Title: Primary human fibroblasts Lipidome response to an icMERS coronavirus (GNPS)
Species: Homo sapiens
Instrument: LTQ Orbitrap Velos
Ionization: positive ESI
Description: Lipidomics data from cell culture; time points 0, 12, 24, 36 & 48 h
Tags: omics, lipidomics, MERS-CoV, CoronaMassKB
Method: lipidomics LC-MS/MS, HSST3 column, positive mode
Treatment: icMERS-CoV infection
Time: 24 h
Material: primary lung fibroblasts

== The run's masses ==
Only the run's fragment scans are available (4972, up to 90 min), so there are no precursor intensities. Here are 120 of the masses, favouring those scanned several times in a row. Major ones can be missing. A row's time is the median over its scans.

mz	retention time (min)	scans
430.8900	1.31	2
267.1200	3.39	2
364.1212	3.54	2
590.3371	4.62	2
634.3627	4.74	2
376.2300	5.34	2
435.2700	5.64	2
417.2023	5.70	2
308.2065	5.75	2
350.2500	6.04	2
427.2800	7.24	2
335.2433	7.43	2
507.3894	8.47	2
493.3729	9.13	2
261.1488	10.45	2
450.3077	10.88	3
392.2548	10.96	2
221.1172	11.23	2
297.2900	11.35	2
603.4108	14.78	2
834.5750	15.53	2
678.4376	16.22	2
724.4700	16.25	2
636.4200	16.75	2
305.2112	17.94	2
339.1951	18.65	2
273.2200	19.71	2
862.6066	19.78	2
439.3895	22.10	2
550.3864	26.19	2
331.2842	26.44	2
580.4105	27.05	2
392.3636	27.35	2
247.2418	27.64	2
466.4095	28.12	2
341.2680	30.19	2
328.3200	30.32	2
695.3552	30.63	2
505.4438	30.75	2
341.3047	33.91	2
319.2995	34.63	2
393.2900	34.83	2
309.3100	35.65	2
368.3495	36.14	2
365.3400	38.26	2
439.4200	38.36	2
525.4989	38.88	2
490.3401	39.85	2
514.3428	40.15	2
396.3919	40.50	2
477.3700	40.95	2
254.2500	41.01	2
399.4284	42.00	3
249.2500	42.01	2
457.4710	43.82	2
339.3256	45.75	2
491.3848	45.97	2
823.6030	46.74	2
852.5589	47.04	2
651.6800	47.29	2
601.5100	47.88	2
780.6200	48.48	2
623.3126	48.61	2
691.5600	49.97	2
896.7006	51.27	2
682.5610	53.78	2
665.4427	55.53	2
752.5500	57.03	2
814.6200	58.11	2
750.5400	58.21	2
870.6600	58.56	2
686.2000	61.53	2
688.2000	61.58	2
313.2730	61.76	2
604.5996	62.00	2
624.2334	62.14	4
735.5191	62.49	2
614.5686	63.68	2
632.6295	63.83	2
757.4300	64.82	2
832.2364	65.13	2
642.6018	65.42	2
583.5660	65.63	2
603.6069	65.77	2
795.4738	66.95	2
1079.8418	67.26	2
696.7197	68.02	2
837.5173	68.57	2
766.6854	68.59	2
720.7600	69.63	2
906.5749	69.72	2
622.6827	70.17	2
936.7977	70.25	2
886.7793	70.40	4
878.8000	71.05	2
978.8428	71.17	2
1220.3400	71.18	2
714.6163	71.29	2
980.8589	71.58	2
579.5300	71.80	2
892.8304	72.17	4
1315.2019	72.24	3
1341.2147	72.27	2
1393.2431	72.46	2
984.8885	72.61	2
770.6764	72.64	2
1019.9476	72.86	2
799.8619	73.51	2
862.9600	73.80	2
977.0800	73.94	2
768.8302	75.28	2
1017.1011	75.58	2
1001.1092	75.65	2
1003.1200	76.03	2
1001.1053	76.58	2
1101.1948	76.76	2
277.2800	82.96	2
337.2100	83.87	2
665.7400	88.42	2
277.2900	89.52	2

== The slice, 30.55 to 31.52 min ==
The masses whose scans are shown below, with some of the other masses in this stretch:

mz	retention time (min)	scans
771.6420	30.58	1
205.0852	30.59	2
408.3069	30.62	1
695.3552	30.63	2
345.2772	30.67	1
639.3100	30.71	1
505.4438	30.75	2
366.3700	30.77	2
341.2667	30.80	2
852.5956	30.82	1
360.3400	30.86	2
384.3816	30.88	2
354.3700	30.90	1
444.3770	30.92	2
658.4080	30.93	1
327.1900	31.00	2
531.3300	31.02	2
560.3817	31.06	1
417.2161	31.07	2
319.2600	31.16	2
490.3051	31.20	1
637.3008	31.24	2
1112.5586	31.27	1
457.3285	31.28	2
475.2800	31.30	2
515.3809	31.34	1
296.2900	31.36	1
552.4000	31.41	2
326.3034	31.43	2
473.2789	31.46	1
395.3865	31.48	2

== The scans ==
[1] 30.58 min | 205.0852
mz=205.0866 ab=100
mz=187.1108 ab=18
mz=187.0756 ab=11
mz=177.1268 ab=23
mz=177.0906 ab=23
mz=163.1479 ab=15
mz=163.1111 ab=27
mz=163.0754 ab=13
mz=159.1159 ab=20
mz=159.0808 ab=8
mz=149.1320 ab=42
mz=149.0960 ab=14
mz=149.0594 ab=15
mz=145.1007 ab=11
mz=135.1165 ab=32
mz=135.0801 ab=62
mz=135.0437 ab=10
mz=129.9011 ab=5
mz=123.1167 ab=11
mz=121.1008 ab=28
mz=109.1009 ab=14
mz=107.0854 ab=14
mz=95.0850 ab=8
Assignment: Composition C12H13O3+; not identified further.
Peaks:
- 107.0854 = C8H11+ loss of C4H2O3
- 121.1008 = C9H13+ loss of C3O3
- 135.0437 = C8H7O2+ loss of C4H6O
- 135.0801 = C9H11O+ loss of C3H2O2
- 149.0594 = C9H9O2+ loss of C3H4O
- 149.0960 = C10H13O+ loss of C2O2
- 159.0808 = C11H11O+ loss of CH2O2
- 163.0754 = C10H11O2+ loss of C2H2O
- 177.0906 = C11H13O2+ loss of CO
- 187.0756 = C12H11O2+ loss of H2O
- 205.0866 = C12H13O3+ (precursor)

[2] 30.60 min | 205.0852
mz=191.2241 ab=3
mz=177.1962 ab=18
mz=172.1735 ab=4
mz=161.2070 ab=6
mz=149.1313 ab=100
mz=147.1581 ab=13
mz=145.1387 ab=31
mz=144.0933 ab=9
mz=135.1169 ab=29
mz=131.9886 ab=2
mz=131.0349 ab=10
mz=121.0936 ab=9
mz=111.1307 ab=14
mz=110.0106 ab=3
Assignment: Composition C12H13O3+; not identified further. This scan alone may not settle the call. Much of the strong signal is not assigned to this ion.

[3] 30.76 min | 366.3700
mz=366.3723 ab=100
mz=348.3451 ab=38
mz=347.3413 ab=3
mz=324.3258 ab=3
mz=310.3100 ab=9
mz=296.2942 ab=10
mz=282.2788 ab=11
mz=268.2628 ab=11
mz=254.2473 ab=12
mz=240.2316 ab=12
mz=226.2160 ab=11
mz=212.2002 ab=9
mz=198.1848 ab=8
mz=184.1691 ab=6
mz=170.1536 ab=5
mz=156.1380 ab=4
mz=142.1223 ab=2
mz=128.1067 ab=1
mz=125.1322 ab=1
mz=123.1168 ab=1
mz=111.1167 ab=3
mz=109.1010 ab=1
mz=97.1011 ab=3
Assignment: Composition C24H48NO+; not identified further.
Peaks:
- 97.1011 = C7H13+
- 111.1167 = C8H15+
- 142.1223 = C8H16NO+
- 156.1380 = C9H18NO+
- 170.1536 = C10H20NO+ loss of C14H28
- 184.1691 = C11H22NO+ loss of C13H26
- 198.1848 = C12H24NO+ loss of C12H24
- 212.2002 = C13H26NO+ loss of C11H22
- 226.2160 = C14H28NO+ loss of C10H20
- 240.2316 = C15H30NO+ loss of C9H18
- 254.2473 = C16H32NO+ loss of C8H16
- 268.2628 = C17H34NO+ loss of C7H14
- 282.2788 = C18H36NO+ loss of C6H12
- 296.2942 = C19H38NO+ loss of C5H10
- 310.3100 = C20H40NO+ loss of C4H8
- 324.3258 = C21H42NO+ loss of C3H6
- 366.3723 = C24H48NO+ (precursor)

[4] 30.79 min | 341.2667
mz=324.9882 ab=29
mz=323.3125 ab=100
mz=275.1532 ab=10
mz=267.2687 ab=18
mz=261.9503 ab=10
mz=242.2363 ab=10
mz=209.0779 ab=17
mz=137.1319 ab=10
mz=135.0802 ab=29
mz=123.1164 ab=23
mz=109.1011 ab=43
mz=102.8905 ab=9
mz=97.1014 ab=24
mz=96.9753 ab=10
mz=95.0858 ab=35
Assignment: Neutral losses: C2H2O3 to 267.2687. By mass alone: 97.1014 C7H13+, 95.0858 C7H11+. No formula scored well. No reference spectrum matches.

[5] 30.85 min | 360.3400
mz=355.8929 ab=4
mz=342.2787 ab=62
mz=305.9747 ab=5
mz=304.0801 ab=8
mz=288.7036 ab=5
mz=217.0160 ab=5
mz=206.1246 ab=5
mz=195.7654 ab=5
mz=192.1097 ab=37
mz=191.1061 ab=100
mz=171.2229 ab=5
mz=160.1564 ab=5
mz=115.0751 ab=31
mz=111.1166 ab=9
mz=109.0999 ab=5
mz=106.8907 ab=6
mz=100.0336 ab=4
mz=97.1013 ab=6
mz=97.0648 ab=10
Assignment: By mass alone: 111.1166 C8H15+, 97.1013 C7H13+. No formula scored well. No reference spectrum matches.

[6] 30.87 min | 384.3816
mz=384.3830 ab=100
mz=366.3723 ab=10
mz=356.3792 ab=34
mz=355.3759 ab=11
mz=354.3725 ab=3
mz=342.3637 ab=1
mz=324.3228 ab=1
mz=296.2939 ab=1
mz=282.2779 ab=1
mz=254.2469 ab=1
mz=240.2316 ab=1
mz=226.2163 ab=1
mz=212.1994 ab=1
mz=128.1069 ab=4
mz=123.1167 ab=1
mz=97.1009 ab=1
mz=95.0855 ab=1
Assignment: Ion formula probably C24H50NO2+.

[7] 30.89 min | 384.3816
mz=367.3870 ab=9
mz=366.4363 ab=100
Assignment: Ion formula probably C24H50NO2+. This scan alone may not settle the call. Much of the strong signal is not assigned to this ion.

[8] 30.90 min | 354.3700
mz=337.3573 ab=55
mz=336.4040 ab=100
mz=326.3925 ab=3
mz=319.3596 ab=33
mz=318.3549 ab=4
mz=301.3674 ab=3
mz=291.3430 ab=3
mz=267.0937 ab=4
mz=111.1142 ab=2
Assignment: Ion formula probably C23H48NO+. This scan alone may not settle the call. Much of the strong signal is not assigned to this ion.

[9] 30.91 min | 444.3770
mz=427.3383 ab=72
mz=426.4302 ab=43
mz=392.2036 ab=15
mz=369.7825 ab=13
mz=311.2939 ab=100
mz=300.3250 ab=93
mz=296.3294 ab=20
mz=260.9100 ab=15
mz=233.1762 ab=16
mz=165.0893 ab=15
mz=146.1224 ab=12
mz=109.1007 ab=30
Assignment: Tentative formulas, best first: C24H50N3O4+, score 0.17. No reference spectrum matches.

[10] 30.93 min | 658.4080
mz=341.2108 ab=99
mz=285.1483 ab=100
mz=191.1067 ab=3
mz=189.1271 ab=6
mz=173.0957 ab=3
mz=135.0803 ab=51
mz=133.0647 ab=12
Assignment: C41H56NO6+; most likely C41H52O6 as [M+NH4]+. No structure assigned. Class: Benzene and substituted derivatives.
Peaks:
- 133.0647 = C9H9O+
- 135.0803 = C9H11O+
- 189.1271 = C13H17O+
- 285.1483 = C18H21O3+
- 341.2108 = C22H29O3+
Ranked candidates for C41H52O6 [M+NH4]+:
- CC(C)(C)c1ccc(OCC(O)COc2ccc(C(C)(C)c3ccc(OCC(O)COc4ccc(C(C)(C)C)cc4)cc3)cc2)cc1 (in silico) (22%)
- other (78%)

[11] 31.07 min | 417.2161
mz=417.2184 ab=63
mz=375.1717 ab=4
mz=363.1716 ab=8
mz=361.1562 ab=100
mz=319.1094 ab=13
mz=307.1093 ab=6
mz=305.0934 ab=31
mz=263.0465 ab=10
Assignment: Neutral losses: C4H8 to 361.1562. Tentative formulas, best first: C26H29N2O3+, score 0.50. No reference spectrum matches.

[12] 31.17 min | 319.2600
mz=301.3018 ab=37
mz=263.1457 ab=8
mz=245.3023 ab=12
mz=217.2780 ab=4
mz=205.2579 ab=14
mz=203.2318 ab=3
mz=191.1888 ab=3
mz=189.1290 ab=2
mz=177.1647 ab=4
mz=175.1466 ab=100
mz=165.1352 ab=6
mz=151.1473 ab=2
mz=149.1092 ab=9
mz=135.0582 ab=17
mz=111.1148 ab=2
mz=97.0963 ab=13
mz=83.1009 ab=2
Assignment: Ion formula probably C21H35O2+. This scan alone may not settle the call.
Peaks:
- 175.1466 = C13H19+ loss of C8H16O2

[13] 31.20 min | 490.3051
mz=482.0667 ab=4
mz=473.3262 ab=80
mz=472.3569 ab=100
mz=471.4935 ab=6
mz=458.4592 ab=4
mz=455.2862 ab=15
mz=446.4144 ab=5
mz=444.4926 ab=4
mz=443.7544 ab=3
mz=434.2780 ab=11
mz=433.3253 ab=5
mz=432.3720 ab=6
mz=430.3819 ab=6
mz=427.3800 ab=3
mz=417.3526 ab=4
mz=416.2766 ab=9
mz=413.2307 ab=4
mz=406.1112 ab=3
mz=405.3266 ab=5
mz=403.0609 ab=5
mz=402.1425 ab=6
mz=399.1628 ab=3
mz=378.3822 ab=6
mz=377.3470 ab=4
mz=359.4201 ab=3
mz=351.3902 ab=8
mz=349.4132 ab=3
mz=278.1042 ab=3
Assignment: Ion formula probably C28H45NO4P+. This ion alone may not settle the call. Much of the strong signal is not assigned to this ion.

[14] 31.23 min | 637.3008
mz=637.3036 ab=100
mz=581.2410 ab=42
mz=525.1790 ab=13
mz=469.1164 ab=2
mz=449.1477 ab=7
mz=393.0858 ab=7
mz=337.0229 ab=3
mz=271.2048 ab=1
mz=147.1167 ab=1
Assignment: Ion formula probably C33H51O8P2+. Class: Organic phosphoric acids and derivatives.
Peaks:
- 393.0858 = C15H23O8P2+
- 449.1477 = C19H31O8P2+ loss of C14H20
- 525.1790 = C25H35O8P2+ loss of C8H16
- 581.2410 = C29H43O8P2+ loss of C4H8
- 637.3036 = C33H51O8P2+ (precursor)
Ranked candidates for C33H50O8P2 [M+H]+:
- CC(C)(C)c1ccc(OP2(=O)OCC3(CO2)COP(=O)(Oc2ccc(C(C)(C)C)cc2C(C)(C)C)OC3)c(C(C)(C)C)c1 (17%)
- other (83%)

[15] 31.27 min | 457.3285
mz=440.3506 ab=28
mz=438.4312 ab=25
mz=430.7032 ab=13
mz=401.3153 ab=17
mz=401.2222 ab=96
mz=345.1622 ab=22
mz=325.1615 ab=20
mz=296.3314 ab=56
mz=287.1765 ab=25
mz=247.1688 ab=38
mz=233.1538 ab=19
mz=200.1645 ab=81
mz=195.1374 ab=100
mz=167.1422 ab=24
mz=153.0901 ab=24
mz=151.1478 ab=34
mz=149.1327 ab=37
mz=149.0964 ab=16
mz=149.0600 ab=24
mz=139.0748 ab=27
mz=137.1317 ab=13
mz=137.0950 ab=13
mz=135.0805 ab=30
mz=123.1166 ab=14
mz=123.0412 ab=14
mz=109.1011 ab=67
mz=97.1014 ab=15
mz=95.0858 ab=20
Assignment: By mass alone: 149.1327 C11H17+, 97.1014 C7H13+, 95.0858 C7H11+. No formula scored well. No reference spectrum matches.

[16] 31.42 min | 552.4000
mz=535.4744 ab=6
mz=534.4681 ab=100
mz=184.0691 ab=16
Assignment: Ion formula probably C28H59NO7P+. Much of the strong signal is not assigned to this ion.

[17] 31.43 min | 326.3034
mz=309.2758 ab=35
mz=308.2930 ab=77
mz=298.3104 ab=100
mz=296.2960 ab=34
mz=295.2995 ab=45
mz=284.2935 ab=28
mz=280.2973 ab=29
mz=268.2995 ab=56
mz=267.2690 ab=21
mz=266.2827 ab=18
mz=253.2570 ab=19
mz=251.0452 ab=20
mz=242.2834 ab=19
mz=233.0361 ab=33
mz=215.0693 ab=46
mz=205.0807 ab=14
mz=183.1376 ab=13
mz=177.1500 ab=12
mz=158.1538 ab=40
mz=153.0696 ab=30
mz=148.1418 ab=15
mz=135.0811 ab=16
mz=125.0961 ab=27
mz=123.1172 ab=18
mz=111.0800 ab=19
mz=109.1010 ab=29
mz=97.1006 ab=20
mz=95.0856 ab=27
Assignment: C20H40NO2+; most likely C20H39NO2 as [M+H]+. No structure assigned.
Peaks:
- 95.0856 = C7H11+
- 97.1006 = C7H13+
- 109.1010 = C8H13+
- 111.0800 = C7H11O+
- 123.1172 = C9H15+
- 125.0961 = C8H13O+
- 135.0811 = C9H11O+
- 158.1538 = C9H20NO+ loss of C11H20O
- 183.1376 = C11H19O2+ loss of C9H21N
- 242.2834 = C16H36N+ loss of C4H4O2
- 266.2827 = C18H36N+ loss of C2H4O2
- 267.2690 = C18H35O+ loss of C2H5NO
- 268.2995 = C18H38N+ loss of C2H2O2
- 280.2973 = C19H38N+ loss of CH2O2
- 284.2935 = C18H38NO+ loss of C2H2O
- 296.2960 = C19H38NO+ loss of CH2O
- 298.3104 = C19H40NO+ loss of CO
- 308.2930 = C20H38NO+ loss of H2O
- 309.2758 = C20H37O2+ loss of NH3
Ranked candidates for C20H39NO2 [M+H]+:
- CCCCCCCCCCCCCCCCCCNC(=O)C=O (in silico) (12%)
- N-(2-oxoethyl)octadecanamide, CCCCCCCCCCCCCCCCCC(=O)NCC=O (9%)
- other (79%)

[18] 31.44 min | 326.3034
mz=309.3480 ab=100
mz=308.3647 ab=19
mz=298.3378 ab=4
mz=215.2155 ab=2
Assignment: Ion formula probably C20H40NO2+. Much of the strong signal is not assigned to this ion.

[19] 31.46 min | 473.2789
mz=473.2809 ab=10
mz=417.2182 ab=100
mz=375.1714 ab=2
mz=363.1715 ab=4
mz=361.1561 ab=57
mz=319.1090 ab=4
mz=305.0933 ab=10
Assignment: C28H42O4P+; most likely C28H41O4P as [M+H]+. No structure assigned. This scan alone may not settle the call.
Peaks:
- 305.0933 = C16H18O4P+ loss of C12H24
- 361.1561 = C20H26O4P+ loss of C8H16
- 417.2182 = C24H34O4P+ loss of C4H8
- 473.2809 = C28H42O4P+ (precursor)
Ranked candidates for C28H41O4P [M+H]+:
- CC(C)(C)c1cc2c(c(C(C)(C)C)c1)OP(=O)(O)Oc1c-2cc(C(C)(C)C)cc1C(C)(C)C (40%)
- CCCc1cc2c(c(C(C)(C)C)c1)OP(=O)(O)Oc1c(cc(CCC)cc1C(C)(C)C)CC2 (3%)
- other (57%)

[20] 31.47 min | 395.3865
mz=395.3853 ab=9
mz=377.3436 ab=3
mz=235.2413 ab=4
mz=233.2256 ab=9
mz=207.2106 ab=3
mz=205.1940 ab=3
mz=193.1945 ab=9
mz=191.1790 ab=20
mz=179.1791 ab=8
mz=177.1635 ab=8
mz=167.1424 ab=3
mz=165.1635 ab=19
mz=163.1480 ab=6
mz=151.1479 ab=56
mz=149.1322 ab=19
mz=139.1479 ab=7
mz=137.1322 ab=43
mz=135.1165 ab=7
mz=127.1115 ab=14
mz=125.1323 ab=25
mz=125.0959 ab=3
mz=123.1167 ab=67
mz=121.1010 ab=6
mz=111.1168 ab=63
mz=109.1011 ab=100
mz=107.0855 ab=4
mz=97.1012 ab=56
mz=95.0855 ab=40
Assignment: C26H51O2+; most likely C26H50O2 as [M+H]+. No structure assigned. This scan alone may not settle the call.
Peaks:
- 95.0855 = C7H11+
- 97.1012 = C7H13+
- 107.0855 = C8H11+
- 109.1011 = C8H13+
- 111.1168 = C8H15+
- 121.1010 = C9H13+
- 123.1167 = C9H15+
- 125.1323 = C9H17+
- 127.1115 = C8H15O+
- 135.1165 = C10H15+
- 137.1322 = C10H17+
- 139.1479 = C10H19+
- 149.1322 = C11H17+
- 151.1479 = C11H19+
- 163.1480 = C12H19+
- 165.1635 = C12H21+
- 177.1635 = C13H21+
- 179.1791 = C13H23+
- 191.1790 = C14H23+
- 193.1945 = C14H25+
- 235.2413 = C17H31+ loss of C9H20O2
- 395.3853 = C26H51O2+ (precursor)

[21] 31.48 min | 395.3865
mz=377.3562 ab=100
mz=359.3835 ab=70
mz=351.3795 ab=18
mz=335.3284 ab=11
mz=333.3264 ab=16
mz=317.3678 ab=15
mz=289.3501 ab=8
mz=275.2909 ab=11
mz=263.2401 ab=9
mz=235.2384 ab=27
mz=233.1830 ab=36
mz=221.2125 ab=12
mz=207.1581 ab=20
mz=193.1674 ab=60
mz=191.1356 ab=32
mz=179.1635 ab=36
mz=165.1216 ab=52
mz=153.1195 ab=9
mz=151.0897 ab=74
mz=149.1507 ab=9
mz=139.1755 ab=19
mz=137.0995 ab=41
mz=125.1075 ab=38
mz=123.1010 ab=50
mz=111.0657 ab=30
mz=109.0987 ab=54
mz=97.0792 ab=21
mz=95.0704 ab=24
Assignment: Composition C26H51O2+; not identified further. This scan alone may not settle the call. Much of the strong signal is not assigned to this ion.

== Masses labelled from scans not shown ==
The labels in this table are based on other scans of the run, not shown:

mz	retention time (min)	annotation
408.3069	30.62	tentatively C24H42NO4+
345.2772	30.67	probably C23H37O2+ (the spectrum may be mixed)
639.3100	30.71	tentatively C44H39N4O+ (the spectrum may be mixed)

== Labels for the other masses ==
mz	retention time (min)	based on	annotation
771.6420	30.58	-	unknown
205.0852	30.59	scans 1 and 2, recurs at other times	C12H13O3+ (perhaps background, or a peak's tail)
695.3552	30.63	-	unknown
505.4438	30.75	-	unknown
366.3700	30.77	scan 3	C24H48NO+
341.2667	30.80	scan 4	unknown
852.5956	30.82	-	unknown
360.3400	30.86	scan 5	unknown
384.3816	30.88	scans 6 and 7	tentatively C24H50NO2+
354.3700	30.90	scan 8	tentatively C23H48NO+ (the spectrum may be mixed)
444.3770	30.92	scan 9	unknown
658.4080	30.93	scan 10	probably C41H52O6 [M+NH4]+
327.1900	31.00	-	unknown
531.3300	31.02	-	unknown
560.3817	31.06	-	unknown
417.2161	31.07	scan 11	unknown
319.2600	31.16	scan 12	tentatively C21H35O2+
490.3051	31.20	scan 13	tentatively C28H45NO4P+ (the spectrum may be mixed)
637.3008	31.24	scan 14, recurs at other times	tentatively C33H51O8P2+ (perhaps background, or a peak's tail)
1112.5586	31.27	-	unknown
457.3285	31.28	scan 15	unknown
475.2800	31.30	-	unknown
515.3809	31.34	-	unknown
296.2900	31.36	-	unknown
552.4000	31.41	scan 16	tentatively C28H59NO7P+ (the spectrum may be mixed)
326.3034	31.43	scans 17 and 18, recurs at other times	probably C20H39NO2 [M+H]+ (perhaps background, or a peak's tail)
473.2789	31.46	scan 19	probably C28H41O4P [M+H]+
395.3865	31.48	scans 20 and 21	probably C26H50O2 [M+H]+